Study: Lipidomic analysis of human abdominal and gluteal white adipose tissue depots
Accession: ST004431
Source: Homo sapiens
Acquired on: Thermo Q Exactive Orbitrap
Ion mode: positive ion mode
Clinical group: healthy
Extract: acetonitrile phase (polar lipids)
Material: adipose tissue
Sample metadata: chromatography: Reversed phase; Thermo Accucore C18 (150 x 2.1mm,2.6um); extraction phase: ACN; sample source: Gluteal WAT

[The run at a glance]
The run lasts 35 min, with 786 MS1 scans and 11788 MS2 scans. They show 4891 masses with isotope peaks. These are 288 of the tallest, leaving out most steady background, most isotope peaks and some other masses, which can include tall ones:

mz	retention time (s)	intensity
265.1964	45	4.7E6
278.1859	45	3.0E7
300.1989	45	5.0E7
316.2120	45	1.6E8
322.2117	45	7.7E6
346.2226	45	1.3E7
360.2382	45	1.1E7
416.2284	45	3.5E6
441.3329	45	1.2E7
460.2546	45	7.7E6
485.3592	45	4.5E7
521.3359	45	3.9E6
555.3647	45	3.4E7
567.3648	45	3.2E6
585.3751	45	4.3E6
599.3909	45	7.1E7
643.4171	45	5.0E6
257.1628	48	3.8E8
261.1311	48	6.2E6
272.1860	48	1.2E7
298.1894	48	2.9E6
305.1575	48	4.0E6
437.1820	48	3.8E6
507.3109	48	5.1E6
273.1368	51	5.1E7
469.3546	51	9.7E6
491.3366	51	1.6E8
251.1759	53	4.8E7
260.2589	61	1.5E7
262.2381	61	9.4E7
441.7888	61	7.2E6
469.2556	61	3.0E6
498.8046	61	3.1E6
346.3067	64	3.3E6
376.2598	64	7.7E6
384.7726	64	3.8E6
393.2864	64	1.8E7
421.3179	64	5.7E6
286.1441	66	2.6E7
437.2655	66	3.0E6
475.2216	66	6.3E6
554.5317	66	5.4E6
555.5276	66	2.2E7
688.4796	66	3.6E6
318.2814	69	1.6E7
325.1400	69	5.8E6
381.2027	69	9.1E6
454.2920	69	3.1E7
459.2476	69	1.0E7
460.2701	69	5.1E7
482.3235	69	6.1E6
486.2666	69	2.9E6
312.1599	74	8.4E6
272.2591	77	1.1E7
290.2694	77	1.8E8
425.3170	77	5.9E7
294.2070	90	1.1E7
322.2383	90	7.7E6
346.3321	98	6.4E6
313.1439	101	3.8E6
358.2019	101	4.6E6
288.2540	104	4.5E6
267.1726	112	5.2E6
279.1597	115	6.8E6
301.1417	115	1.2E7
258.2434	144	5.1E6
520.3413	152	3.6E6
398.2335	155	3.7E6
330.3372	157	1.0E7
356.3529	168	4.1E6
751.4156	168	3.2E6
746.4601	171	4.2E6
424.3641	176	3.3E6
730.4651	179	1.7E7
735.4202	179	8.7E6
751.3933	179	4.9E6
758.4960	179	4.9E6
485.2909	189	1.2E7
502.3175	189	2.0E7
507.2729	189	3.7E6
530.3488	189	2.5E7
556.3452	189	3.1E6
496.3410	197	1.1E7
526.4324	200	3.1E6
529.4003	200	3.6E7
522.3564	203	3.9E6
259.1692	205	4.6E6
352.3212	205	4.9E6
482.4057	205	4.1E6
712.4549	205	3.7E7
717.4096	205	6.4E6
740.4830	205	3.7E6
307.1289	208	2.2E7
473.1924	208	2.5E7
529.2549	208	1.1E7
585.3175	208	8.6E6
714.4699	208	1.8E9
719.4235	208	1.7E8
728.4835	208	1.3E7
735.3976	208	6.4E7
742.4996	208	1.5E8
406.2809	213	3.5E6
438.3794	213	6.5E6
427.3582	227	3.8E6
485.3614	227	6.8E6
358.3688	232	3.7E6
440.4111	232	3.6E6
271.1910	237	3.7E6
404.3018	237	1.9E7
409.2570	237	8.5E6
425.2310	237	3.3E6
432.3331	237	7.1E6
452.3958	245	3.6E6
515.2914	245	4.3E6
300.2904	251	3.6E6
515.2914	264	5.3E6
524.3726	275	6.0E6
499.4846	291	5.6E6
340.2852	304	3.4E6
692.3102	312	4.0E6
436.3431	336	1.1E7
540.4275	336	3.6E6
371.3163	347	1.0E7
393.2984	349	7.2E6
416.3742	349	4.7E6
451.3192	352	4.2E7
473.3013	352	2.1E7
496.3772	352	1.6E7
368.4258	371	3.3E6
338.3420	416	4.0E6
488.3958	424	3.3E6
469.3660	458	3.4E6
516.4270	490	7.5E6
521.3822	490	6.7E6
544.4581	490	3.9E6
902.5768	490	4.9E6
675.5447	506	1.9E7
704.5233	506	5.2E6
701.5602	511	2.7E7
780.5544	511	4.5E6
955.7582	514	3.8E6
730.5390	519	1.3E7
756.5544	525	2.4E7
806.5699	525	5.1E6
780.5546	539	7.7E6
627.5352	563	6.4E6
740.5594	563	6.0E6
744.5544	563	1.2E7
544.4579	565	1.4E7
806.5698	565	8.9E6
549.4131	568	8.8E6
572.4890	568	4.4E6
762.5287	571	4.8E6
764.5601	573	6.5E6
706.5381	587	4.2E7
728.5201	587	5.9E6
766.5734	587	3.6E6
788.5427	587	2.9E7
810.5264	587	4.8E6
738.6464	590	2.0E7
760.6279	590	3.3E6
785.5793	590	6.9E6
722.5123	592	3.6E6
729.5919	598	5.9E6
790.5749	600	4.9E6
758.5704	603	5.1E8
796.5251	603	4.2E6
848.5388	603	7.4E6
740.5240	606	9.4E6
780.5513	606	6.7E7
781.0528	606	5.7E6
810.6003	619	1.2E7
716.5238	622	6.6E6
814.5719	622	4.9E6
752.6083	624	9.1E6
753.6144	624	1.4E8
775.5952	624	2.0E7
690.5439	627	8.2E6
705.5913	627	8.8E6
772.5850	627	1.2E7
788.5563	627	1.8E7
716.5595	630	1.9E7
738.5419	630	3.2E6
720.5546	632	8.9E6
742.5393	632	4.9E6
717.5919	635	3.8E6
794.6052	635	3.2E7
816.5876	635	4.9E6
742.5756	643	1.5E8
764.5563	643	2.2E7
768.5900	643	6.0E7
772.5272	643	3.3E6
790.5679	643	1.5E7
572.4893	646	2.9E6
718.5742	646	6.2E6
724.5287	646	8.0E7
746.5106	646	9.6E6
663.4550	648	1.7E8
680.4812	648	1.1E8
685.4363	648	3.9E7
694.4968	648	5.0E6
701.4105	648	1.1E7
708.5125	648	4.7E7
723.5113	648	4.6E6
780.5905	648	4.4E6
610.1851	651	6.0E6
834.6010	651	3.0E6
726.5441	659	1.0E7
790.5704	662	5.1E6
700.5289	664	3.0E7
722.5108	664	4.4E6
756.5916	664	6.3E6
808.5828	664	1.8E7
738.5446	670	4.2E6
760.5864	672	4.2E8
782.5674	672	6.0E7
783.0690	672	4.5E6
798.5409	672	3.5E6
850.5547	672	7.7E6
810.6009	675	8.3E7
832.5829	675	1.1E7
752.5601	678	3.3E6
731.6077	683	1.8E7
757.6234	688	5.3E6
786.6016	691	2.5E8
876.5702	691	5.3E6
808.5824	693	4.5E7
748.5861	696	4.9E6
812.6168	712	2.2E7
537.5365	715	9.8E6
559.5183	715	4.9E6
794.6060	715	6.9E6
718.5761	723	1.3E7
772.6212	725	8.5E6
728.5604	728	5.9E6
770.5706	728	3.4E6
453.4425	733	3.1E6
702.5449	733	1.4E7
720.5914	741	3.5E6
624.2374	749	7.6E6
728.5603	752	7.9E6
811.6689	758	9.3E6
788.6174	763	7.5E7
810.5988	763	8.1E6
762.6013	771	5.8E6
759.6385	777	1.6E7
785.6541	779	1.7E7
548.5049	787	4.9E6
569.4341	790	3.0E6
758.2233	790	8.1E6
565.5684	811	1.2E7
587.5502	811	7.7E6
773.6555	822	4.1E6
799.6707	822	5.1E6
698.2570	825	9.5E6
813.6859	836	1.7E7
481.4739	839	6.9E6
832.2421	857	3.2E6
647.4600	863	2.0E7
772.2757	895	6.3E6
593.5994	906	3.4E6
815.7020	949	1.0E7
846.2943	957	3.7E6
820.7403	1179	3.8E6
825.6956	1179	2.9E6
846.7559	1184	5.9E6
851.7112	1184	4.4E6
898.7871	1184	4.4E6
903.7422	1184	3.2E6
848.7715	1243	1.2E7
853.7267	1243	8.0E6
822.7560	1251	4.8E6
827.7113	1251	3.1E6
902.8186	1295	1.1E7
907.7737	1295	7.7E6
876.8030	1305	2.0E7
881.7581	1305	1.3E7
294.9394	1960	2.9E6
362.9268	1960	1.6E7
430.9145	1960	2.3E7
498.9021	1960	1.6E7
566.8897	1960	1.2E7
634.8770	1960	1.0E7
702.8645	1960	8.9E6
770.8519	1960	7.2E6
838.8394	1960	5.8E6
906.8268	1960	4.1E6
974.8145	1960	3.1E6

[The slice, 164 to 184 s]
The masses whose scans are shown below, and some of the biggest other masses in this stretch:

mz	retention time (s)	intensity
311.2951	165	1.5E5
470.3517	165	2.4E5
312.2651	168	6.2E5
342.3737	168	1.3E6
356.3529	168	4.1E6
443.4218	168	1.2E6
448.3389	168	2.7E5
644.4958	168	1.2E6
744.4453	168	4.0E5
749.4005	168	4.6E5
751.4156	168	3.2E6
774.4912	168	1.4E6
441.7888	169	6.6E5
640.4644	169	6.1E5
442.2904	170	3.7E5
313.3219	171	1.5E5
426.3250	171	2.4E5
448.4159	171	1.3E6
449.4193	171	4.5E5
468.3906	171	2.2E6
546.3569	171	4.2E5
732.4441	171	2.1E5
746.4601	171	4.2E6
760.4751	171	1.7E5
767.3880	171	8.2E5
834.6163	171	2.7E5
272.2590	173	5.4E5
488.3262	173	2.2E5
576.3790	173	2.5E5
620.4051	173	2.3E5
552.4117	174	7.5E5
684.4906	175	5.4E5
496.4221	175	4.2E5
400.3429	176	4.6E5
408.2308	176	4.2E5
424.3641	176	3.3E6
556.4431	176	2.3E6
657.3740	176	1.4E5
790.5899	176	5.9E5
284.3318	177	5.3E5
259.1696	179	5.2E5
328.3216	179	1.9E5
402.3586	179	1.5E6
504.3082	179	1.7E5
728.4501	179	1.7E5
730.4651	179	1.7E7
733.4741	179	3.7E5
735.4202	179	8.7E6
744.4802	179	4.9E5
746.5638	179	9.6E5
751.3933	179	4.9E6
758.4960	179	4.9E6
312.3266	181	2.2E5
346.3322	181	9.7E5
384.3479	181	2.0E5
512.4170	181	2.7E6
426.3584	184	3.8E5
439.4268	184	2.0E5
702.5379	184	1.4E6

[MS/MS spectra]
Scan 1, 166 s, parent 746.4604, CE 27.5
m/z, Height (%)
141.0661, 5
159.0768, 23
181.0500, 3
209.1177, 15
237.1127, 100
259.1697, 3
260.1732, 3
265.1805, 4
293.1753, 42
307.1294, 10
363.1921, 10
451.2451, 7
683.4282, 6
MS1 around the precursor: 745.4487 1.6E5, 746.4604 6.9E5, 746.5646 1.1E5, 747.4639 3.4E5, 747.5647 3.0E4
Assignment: Tentative composition C40H64N3O10+.
Annotated peaks: m/z 141.0661 C6H9N2O2+ | m/z 159.0768 C6H11N2O3+ | m/z 209.1177 C12H17O3+ | m/z 237.1127 C13H17O4+ | m/z 265.1805 C16H25O3+ | m/z 293.1753 C17H25O4+ | m/z 307.1294 C15H19N2O5+ | m/z 363.1921 C19H27N2O5+ | m/z 451.2451 C23H35N2O7+ | m/z 683.4282 C39H59N2O8+ (CH5NO2 lost)

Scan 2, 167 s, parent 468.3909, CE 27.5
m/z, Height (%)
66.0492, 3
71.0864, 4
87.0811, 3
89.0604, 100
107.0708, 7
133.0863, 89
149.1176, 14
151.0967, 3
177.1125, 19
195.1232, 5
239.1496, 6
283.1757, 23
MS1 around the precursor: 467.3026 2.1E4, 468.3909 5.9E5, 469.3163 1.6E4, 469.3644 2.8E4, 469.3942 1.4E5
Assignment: Likely formula C24H50O7 ([M+NH4]+, ion C24H54NO7+).
Possible structures for C24H50O7 [M+NH4]+ (probability): Hexaethylene glycol monododecyl ether, CCCCCCCCCCCCOCCOCCOCCOCCOCCOCCO (38%) | CCCCCCCCCCC(C)OCCOCCOCCOCCOCCOCCO (in silico) (5%) | none of these (57%)
Annotated peaks: m/z 107.0708 C4H11O3+ | m/z 149.1176 C7H17O3+ | m/z 195.1232 C8H19O5+ | m/z 239.1496 C10H23O6+ | m/z 283.1757 C12H27O7+

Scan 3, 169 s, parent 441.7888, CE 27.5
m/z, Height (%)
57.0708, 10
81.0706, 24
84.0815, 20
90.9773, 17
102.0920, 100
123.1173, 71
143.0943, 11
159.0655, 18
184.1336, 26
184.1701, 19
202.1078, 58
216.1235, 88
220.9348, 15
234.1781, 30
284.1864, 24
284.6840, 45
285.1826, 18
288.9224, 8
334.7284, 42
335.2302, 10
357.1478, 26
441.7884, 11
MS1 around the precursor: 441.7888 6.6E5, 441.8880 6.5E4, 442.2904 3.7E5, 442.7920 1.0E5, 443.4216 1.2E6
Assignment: Small ions: 123.1173 C9H15+, 102.0920 C5H12NO+, 84.0815 C5H10N+, 81.0706 C6H9+. No confident formula. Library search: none.

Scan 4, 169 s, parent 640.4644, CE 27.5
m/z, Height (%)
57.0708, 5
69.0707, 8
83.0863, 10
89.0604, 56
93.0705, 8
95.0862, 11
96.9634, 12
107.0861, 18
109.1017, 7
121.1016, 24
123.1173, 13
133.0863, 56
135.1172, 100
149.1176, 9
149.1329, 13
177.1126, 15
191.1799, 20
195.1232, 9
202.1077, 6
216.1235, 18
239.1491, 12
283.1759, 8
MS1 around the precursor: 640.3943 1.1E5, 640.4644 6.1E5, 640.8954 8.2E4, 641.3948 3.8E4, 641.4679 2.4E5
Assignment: Tentative composition C32H66NO11+. The call may need more than this one scan.
Annotated peaks: m/z 57.0708 C4H9+ | m/z 69.0707 C5H9+ | m/z 83.0863 C6H11+ | m/z 89.0604 C4H9O2+ | m/z 93.0705 C7H9+ | m/z 95.0862 C7H11+ | m/z 107.0861 C8H11+ | m/z 109.1017 C8H13+ | m/z 121.1016 C9H13+ | m/z 123.1173 C9H15+ | m/z 133.0863 C6H13O3+ | m/z 135.1172 C10H15+ | m/z 149.1176 C7H17O3+ | m/z 149.1329 C11H17+ | m/z 177.1126 C8H17O4+ | m/z 191.1799 C14H23+ | m/z 195.1232 C8H19O5+ | m/z 202.1077 C9H16NO4+ | m/z 216.1235 C10H18NO4+ | m/z 239.1491 C10H23O6+ | m/z 283.1759 C12H27O7+

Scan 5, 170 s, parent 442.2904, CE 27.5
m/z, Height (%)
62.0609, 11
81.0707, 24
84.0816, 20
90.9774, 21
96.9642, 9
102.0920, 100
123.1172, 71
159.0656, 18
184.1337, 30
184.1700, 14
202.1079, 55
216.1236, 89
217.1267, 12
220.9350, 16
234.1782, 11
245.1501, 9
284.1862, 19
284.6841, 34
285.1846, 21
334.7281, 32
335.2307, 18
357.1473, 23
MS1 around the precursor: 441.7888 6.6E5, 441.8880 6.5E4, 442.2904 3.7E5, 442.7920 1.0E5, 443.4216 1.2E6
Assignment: Small ions: 123.1172 C9H15+, 102.0920 C5H12NO+, 84.0816 C5H10N+, 81.0707 C6H9+. No confident formula. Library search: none.

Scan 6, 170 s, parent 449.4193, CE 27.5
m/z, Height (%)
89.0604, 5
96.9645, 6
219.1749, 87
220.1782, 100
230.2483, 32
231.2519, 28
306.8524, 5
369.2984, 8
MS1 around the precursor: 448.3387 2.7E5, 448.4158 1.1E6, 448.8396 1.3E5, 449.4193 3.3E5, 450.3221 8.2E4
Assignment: Composition C29H54NO2+; not identified further. The selected precursor is its M+1 isotope peak.

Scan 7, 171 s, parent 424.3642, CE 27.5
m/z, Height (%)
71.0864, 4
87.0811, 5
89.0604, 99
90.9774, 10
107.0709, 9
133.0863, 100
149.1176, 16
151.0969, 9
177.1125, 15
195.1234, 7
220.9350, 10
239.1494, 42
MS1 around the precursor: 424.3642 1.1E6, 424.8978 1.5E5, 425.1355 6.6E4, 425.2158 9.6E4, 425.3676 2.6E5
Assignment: Likely Laureth-5, CCCCCCCCCCCCOCCOCCOCCOCCOCCO or a close isomer (C22H46O6, [M+NH4]+). Likely class: Organooxygen compounds.
Possible structures for C22H46O6 [M+NH4]+ (probability): Laureth-5, CCCCCCCCCCCCOCCOCCOCCOCCOCCO (24%) | CCCCCCCCCCC(C)OCCOCCOCCOCCOCCO (17%) | CCCCCCCCCC(CC)OCCOCCOCCOCCOCCO (9%) | CCCCCCCC(CCCC)OCCOCCOCCOCCOCCO (4%) | none of these (46%)
Annotated peaks: m/z 87.0811 C5H11O+ | m/z 107.0709 C4H11O3+ | m/z 149.1176 C7H17O3+ | m/z 151.0969 C6H15O4+ | m/z 195.1234 C8H19O5+ | m/z 239.1494 C10H23O6+

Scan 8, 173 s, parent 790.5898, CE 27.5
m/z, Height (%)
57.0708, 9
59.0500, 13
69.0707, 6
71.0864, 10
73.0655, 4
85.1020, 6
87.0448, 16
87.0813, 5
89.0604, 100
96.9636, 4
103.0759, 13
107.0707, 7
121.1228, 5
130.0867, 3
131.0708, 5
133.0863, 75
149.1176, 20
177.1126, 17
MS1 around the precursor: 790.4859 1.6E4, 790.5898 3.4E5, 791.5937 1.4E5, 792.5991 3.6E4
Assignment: Tentative composition C39H84NO14+.
Possible structures for C39H80O14 [M+NH4]+ (probability): CCCCCCCCCCCCCOCCOCCOCCOCCOCCOCCOCCOCCOCCOCCOCCOCCOCCO (47%) | none of these (53%)
Annotated peaks: m/z 57.0708 C4H9+ | m/z 59.0500 C3H7O+ | m/z 69.0707 C5H9+ | m/z 71.0864 C5H11+ | m/z 73.0655 C4H9O+ | m/z 85.1020 C6H13+ | m/z 87.0448 C4H7O2+ | m/z 87.0813 C5H11O+ | m/z 89.0604 C4H9O2+ | m/z 103.0759 C5H11O2+ | m/z 107.0707 C4H11O3+ | m/z 131.0708 C6H11O3+ | m/z 133.0863 C6H13O3+ | m/z 149.1176 C7H17O3+ | m/z 177.1126 C8H17O4+

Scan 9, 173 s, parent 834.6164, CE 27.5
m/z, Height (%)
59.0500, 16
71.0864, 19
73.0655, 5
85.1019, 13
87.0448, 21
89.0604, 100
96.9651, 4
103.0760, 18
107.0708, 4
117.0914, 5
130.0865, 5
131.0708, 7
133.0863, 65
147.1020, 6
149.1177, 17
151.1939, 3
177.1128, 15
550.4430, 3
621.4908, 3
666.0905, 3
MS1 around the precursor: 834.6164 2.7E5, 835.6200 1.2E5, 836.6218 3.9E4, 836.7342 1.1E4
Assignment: [M+NH4]+ of C41H84O15; a weak lead is CCCCCCCCCCCCCOCCOCCOCCOCCOCCOCCOCCOCCOCCOCCOCCOCCOCCOCCO or something close to it. Likely class: Organooxygen compounds.
Possible structures for C41H84O15 [M+NH4]+ (probability): CCCCCCCCCCCCCOCCOCCOCCOCCOCCOCCOCCOCCOCCOCCOCCOCCOCCOCCO (41%) | CC(C)CCCCCCCCCCOCCOCCOCCOCCOCCOCCOCCOCCOCCOCCOCCOCCOCCOCCO (13%) | none of these (46%)
Annotated peaks: m/z 59.0500 C3H7O+ | m/z 71.0864 C5H11+ | m/z 73.0655 C4H9O+ | m/z 85.1019 C6H13+ | m/z 87.0448 C4H7O2+ | m/z 89.0604 C4H9O2+ | m/z 103.0760 C5H11O2+ | m/z 107.0708 C4H11O3+ | m/z 117.0914 C6H13O2+ | m/z 131.0708 C6H11O3+ | m/z 133.0863 C6H13O3+ | m/z 147.1020 C7H15O3+ | m/z 149.1177 C7H17O3+ | m/z 177.1128 C8H17O4+

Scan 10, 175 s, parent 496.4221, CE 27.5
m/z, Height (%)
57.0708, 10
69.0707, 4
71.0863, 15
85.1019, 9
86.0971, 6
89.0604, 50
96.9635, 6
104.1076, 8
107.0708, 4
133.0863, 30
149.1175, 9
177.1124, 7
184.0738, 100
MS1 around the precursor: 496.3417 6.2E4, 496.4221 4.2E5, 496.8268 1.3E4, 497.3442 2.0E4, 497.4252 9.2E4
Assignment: Small ions: 149.1175 C7H17O3+, 133.0863 C6H13O3+, 104.1076 C5H14NO+, 89.0604 C4H9O2+, 86.0971 C5H12N+, 85.1019 C6H13+, 71.0863 C5H11+. No confident formula. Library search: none.

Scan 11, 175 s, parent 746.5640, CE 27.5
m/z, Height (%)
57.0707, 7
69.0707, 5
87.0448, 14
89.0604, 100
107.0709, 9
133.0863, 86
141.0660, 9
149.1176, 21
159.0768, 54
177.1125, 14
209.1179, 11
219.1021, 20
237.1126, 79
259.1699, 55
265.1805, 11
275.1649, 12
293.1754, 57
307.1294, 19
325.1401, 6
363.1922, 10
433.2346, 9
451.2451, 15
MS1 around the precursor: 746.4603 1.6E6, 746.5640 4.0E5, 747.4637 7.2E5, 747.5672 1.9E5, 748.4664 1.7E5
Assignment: Likely formula C37H76O13 ([M+NH4]+, ion C37H80NO13+). The spectrum may be mixed.
Possible structures for C37H76O13 [M+NH4]+ (probability): CCCCCCCCCCCCCOCCOCCOCCOCCOCCOCCOCCOCCOCCOCCOCCOCCO (22%) | none of these (78%)
Annotated peaks: m/z 57.0707 C4H9+ | m/z 69.0707 C5H9+ | m/z 87.0448 C4H7O2+ | m/z 89.0604 C4H9O2+ | m/z 107.0709 C4H11O3+ | m/z 133.0863 C6H13O3+ | m/z 149.1176 C7H17O3+ | m/z 177.1125 C8H17O4+ | m/z 209.1179 C12H17O3+ | m/z 219.1021 C13H15O3+ | m/z 237.1126 C13H17O4+ | m/z 259.1699 C17H23O2+ | m/z 265.1805 C16H25O3+ | m/z 275.1649 C17H23O3+ | m/z 293.1754 C17H25O4+

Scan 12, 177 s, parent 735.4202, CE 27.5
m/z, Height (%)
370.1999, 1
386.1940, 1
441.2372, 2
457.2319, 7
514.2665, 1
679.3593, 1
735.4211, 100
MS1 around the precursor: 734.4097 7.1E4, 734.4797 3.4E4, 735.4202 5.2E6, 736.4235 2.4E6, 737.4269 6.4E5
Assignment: Tentative composition C40H60N2NaO9+.
Annotated peaks: m/z 370.1999 C20H29NNaO4+ | m/z 386.1940 C20H29NNaO5+ | m/z 441.2372 C23H34N2NaO5+ | m/z 457.2319 C23H34N2NaO6+ | m/z 679.3593 C36H52N2NaO9+ (C4H8 lost) | m/z 735.4211 C40H60N2NaO9+ (precursor)

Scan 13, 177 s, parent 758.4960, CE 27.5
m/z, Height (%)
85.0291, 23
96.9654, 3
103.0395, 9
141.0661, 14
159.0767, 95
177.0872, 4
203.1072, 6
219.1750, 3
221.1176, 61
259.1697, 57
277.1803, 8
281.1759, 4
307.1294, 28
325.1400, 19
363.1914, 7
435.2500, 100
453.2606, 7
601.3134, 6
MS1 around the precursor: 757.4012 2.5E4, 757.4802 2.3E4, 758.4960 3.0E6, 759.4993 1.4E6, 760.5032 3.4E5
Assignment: Small ions: 159.0767 C6H11N2O3+, 141.0661 C6H9N2O2+, 103.0395 C4H7O3+, 85.0291 C4H5O2+. Formula candidates: C42H68N3O9+ 0.25. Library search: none.

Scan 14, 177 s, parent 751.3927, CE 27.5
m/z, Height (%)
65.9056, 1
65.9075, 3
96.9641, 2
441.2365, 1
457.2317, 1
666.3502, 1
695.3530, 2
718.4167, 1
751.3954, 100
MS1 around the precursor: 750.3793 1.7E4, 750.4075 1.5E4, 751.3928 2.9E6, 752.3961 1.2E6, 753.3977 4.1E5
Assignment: Appears at about the same time as scan 12, and together they fit one molecule, C40H60N2O9, as [M+Na]+ there and [M+K]+ here. So this ion is probably C40H60KN2O9+.

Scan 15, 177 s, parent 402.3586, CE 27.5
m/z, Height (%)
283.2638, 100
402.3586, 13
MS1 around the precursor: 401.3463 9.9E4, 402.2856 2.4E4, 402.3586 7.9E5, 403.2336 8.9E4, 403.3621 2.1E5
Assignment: Tentative composition C23H48NO4+. A better scan would help confirm this.
Annotated peaks: m/z 283.2638 C18H35O2+ | m/z 402.3586 C23H48NO4+ (precursor)

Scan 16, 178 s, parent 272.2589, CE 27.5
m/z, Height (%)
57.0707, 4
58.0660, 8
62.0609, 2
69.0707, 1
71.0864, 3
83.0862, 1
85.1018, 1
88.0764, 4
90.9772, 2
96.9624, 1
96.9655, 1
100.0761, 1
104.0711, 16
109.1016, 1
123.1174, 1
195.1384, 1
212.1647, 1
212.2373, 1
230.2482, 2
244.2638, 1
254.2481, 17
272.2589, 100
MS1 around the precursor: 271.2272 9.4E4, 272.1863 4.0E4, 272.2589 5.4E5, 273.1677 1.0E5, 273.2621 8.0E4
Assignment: Likely 2-(Dodecyldimethylammonio)acetate, CCCCCCCCCCCC[N+](C)(C)CC(=O)[O-] or a close isomer (C16H33NO2, [M+H]+).
Annotated peaks: m/z 57.0707 C4H9+ | m/z 58.0660 C3H8N+ | m/z 62.0609 C2H8NO+ | m/z 69.0707 C5H9+ | m/z 71.0864 C5H11+ | m/z 83.0862 C6H11+ | m/z 85.1018 C6H13+ | m/z 88.0764 C4H10NO+ | m/z 100.0761 C5H10NO+ | m/z 104.0711 C4H10NO2+ | m/z 109.1016 C8H13+ | m/z 123.1174 C9H15+ | m/z 212.2373 C14H30N+ (C2H4O2 lost) | m/z 230.2482 C14H32NO+ (C2H2O lost) | m/z 244.2638 C15H34NO+ (CO lost) | m/z 254.2481 C16H32NO+ (H2O lost) | m/z 272.2589 C16H34NO2+ (precursor)

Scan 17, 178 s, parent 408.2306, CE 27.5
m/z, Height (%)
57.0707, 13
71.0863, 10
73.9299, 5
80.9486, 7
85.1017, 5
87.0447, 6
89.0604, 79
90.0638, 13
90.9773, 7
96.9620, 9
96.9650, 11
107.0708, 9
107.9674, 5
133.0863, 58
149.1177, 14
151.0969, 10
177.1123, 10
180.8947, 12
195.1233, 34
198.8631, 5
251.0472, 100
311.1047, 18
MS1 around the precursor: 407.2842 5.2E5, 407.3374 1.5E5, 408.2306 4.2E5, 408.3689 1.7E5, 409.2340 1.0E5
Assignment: Small ions: 151.0969 C6H15O4+, 149.1177 C7H17O3+, 133.0863 C6H13O3+, 107.0708 C4H11O3+, 89.0604 C4H9O2+, 87.0447 C4H7O2+, 85.1017 C6H13+, 71.0863 C5H11+. No confident formula. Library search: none.

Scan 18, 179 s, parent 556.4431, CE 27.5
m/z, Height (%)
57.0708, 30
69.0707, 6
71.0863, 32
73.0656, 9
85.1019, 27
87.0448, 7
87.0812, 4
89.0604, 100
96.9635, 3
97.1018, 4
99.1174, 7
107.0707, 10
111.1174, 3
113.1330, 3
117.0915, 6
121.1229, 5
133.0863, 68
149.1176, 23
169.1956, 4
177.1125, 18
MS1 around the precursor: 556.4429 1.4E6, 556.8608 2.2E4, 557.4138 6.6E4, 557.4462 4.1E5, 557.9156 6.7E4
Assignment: Likely Octaethylene glycol monododecyl ether, CCCCCCCCCCCCOCCOCCOCCOCCOCCOCCOCCOCCO or a close isomer (C28H58O9, [M+NH4]+).
Annotated peaks: m/z 57.0708 C4H9+ | m/z 69.0707 C5H9+ | m/z 71.0863 C5H11+ | m/z 73.0656 C4H9O+ | m/z 85.1019 C6H13+ | m/z 87.0448 C4H7O2+ | m/z 89.0604 C4H9O2+ | m/z 99.1174 C7H15+ | m/z 107.0707 C4H11O3+ | m/z 117.0915 C6H13O2+ | m/z 133.0863 C6H13O3+ | m/z 149.1176 C7H17O3+ | m/z 169.1956 C12H25+ | m/z 177.1125 C8H17O4+

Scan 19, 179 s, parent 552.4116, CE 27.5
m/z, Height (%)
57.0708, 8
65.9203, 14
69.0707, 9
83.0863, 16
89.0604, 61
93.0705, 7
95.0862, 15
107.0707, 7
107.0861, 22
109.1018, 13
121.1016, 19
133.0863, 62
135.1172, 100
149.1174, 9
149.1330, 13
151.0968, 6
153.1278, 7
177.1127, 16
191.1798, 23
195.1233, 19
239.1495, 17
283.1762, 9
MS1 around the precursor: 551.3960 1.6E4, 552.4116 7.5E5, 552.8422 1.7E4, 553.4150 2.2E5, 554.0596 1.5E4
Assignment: Tentative composition C28H58NO9+.
Annotated peaks: m/z 57.0708 C4H9+ | m/z 69.0707 C5H9+ | m/z 83.0863 C6H11+ | m/z 89.0604 C4H9O2+ | m/z 93.0705 C7H9+ | m/z 95.0862 C7H11+ | m/z 107.0707 C4H11O3+ | m/z 107.0861 C8H11+ | m/z 109.1018 C8H13+ | m/z 121.1016 C9H13+ | m/z 133.0863 C6H13O3+ | m/z 135.1172 C10H15+ | m/z 149.1174 C7H17O3+ | m/z 149.1330 C11H17+ | m/z 151.0968 C6H15O4+ | m/z 153.1278 C10H17O+ | m/z 177.1127 C8H17O4+ | m/z 191.1798 C14H23+ | m/z 195.1233 C8H19O5+ | m/z 239.1495 C10H23O6+ | m/z 283.1762 C12H27O7+

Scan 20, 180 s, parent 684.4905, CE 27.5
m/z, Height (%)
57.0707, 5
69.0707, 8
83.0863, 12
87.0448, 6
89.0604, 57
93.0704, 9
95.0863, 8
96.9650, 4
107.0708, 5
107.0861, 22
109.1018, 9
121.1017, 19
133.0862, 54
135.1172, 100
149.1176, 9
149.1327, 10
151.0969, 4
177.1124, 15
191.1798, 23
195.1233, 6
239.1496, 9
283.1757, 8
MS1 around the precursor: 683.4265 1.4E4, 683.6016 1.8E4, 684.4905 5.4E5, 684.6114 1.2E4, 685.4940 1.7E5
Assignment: Likely formula C34H66O12 ([M+NH4]+, ion C34H70NO12+).
Possible structures for C34H66O12 [M+NH4]+ (probability): CC(C)CC(C)(C#CC(C)(CC(C)C)OCCOCCOCCOCCOCCO)OCCOCCOCCOCCOCCO (35%) | none of these (65%)
Annotated peaks: m/z 57.0707 C4H9+ | m/z 69.0707 C5H9+ | m/z 83.0863 C6H11+ | m/z 87.0448 C4H7O2+ | m/z 89.0604 C4H9O2+ | m/z 93.0704 C7H9+ | m/z 95.0863 C7H11+ | m/z 107.0708 C4H11O3+ | m/z 107.0861 C8H11+ | m/z 109.1018 C8H13+ | m/z 121.1017 C9H13+ | m/z 133.0862 C6H13O3+ | m/z 135.1172 C10H15+ | m/z 149.1176 C7H17O3+ | m/z 149.1327 C11H17+ | m/z 151.0969 C6H15O4+ | m/z 177.1124 C8H17O4+ | m/z 191.1798 C14H23+ | m/z 195.1233 C8H19O5+ | m/z 239.1496 C10H23O6+ | m/z 283.1757 C12H27O7+

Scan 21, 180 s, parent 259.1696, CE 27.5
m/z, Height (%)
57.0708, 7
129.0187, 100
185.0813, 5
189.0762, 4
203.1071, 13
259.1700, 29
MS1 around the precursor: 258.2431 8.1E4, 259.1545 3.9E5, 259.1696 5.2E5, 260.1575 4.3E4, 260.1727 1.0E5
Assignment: Neutral losses: C4H8 to 203.1071. No confident formula. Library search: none.

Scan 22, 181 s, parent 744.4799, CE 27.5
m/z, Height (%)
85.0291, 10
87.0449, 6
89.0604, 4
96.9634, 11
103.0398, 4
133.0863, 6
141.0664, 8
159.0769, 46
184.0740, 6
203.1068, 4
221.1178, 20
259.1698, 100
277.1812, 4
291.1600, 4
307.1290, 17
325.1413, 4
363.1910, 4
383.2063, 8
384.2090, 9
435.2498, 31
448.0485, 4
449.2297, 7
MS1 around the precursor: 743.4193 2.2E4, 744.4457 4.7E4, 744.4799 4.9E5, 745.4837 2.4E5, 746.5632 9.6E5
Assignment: Small ions: 159.0769 C6H11N2O3+, 141.0664 C6H9N2O2+, 133.0863 C6H13O3+, 87.0449 C4H7O2+, 85.0291 C4H5O2+. Formula candidates: C39H67N3NaO9+ 0.34. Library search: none.

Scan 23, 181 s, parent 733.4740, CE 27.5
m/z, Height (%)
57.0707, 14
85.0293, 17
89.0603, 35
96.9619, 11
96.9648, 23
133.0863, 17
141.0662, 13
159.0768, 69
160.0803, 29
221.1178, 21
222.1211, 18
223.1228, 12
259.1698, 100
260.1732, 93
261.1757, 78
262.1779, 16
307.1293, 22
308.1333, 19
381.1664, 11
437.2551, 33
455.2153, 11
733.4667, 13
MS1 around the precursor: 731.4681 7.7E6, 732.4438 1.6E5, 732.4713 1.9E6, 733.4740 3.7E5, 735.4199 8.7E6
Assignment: Small ions: 159.0768 C6H11N2O3+, 141.0662 C6H9N2O2+, 133.0863 C6H13O3+, 89.0603 C4H9O2+, 85.0293 C4H5O2+. No confident formula. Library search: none.

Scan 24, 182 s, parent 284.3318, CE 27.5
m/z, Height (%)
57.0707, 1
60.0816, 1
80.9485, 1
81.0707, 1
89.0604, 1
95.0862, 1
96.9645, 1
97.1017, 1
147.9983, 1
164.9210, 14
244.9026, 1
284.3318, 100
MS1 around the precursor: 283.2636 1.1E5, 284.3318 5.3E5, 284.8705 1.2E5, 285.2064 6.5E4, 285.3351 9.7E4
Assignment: Tentative composition C19H42N+. The call may need more than this one scan.

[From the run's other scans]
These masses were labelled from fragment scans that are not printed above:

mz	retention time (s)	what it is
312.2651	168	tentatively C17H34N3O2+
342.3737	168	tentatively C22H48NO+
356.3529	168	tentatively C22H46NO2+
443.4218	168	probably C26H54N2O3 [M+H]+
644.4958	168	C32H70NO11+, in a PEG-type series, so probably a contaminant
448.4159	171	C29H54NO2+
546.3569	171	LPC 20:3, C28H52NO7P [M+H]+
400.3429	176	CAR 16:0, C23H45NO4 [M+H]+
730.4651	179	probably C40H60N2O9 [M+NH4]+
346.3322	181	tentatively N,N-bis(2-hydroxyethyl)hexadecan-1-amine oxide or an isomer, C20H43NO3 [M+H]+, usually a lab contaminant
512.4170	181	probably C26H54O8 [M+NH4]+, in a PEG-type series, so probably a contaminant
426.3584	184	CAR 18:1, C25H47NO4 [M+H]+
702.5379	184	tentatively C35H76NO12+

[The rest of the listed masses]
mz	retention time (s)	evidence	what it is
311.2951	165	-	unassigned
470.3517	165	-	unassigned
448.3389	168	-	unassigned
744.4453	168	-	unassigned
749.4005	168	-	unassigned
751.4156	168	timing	probably [M+Na]+ of the molecule that gives 746.4601 (tentatively C40H60N2O10)
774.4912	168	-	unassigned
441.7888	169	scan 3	unassigned
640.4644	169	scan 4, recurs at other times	tentatively C32H66NO11+ (perhaps background, or a peak's tail)
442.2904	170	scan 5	unassigned
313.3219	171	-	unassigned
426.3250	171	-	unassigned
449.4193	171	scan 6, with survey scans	probably an isotope peak of 448.4159
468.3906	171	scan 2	probably C24H50O7 [M+NH4]+
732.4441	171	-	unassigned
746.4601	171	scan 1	tentatively C40H64N3O10+, which with 751.4156 and 767.3880 fits [M+NH4]+ of C40H60N2O10
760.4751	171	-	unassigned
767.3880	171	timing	probably [M+K]+ of the molecule that gives 746.4601 (tentatively C40H60N2O10)
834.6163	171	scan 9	tentatively CCCCCCCCCCCCCOCCOCCOCCOCCOCCOCCOCCOCCOCCOCCOCCOCCOCCOCCO or an isomer, C41H84O15 [M+NH4]+, usually a lab contaminant
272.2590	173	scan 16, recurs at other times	likely 2-(Dodecyldimethylammonio)acetate or an isomer, C16H33NO2 [M+H]+, usually a lab contaminant (perhaps background, or a peak's tail)
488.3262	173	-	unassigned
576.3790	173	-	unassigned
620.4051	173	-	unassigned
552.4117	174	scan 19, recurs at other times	tentatively C28H58NO9+ (perhaps background, or a peak's tail)
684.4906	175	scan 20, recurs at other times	probably C34H66O12 [M+NH4]+ (perhaps background, or a peak's tail)
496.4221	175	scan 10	unassigned
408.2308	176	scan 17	unassigned
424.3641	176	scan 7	likely Laureth-5 or an isomer, C22H46O6 [M+NH4]+, usually a lab contaminant
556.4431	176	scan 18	likely Octaethylene glycol monododecyl ether or an isomer, C28H58O9 [M+NH4]+, usually a lab contaminant
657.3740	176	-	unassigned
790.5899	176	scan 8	tentatively C39H84NO14+
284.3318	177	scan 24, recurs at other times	tentatively C19H42N+ (perhaps background, or a peak's tail)
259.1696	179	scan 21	unassigned
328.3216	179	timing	probably [M+H-H2O]+ of the molecule that gives 346.3322 (C20H43NO3), usually a lab contaminant
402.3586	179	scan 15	tentatively C23H48NO4+
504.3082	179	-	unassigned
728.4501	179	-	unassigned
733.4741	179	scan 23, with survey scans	probably an isotope peak of 730.4651
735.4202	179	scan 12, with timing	probably [M+Na]+ of the molecule that gives 730.4651 (C40H60N2O9)
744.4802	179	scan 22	unassigned
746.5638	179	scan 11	probably C37H76O13 [M+NH4]+ (the spectrum may be mixed)
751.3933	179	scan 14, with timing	probably [M+K]+ of the molecule that gives 730.4651 (C40H60N2O9)
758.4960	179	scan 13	unassigned
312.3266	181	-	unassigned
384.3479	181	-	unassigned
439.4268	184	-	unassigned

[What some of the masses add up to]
- At 171 s, 3 masses probably come from one molecule, C40H60N2O10: 746.4601 [M+NH4]+, 751.4156 [M+Na]+ and 767.3880 [M+K]+.
- At 179 s, 3 masses probably come from one molecule, C40H60N2O9: 730.4651 [M+NH4]+, 735.4202 [M+Na]+ and 751.3933 [M+K]+.
- At 181 s, 2 masses probably come from one molecule, tentatively N,N-bis(2-hydroxyethyl)hexadecan-1-amine oxide or an isomer (C20H43NO3), usually a lab contaminant: 346.3322 [M+H]+ and 328.3216 [M+H-H2O]+.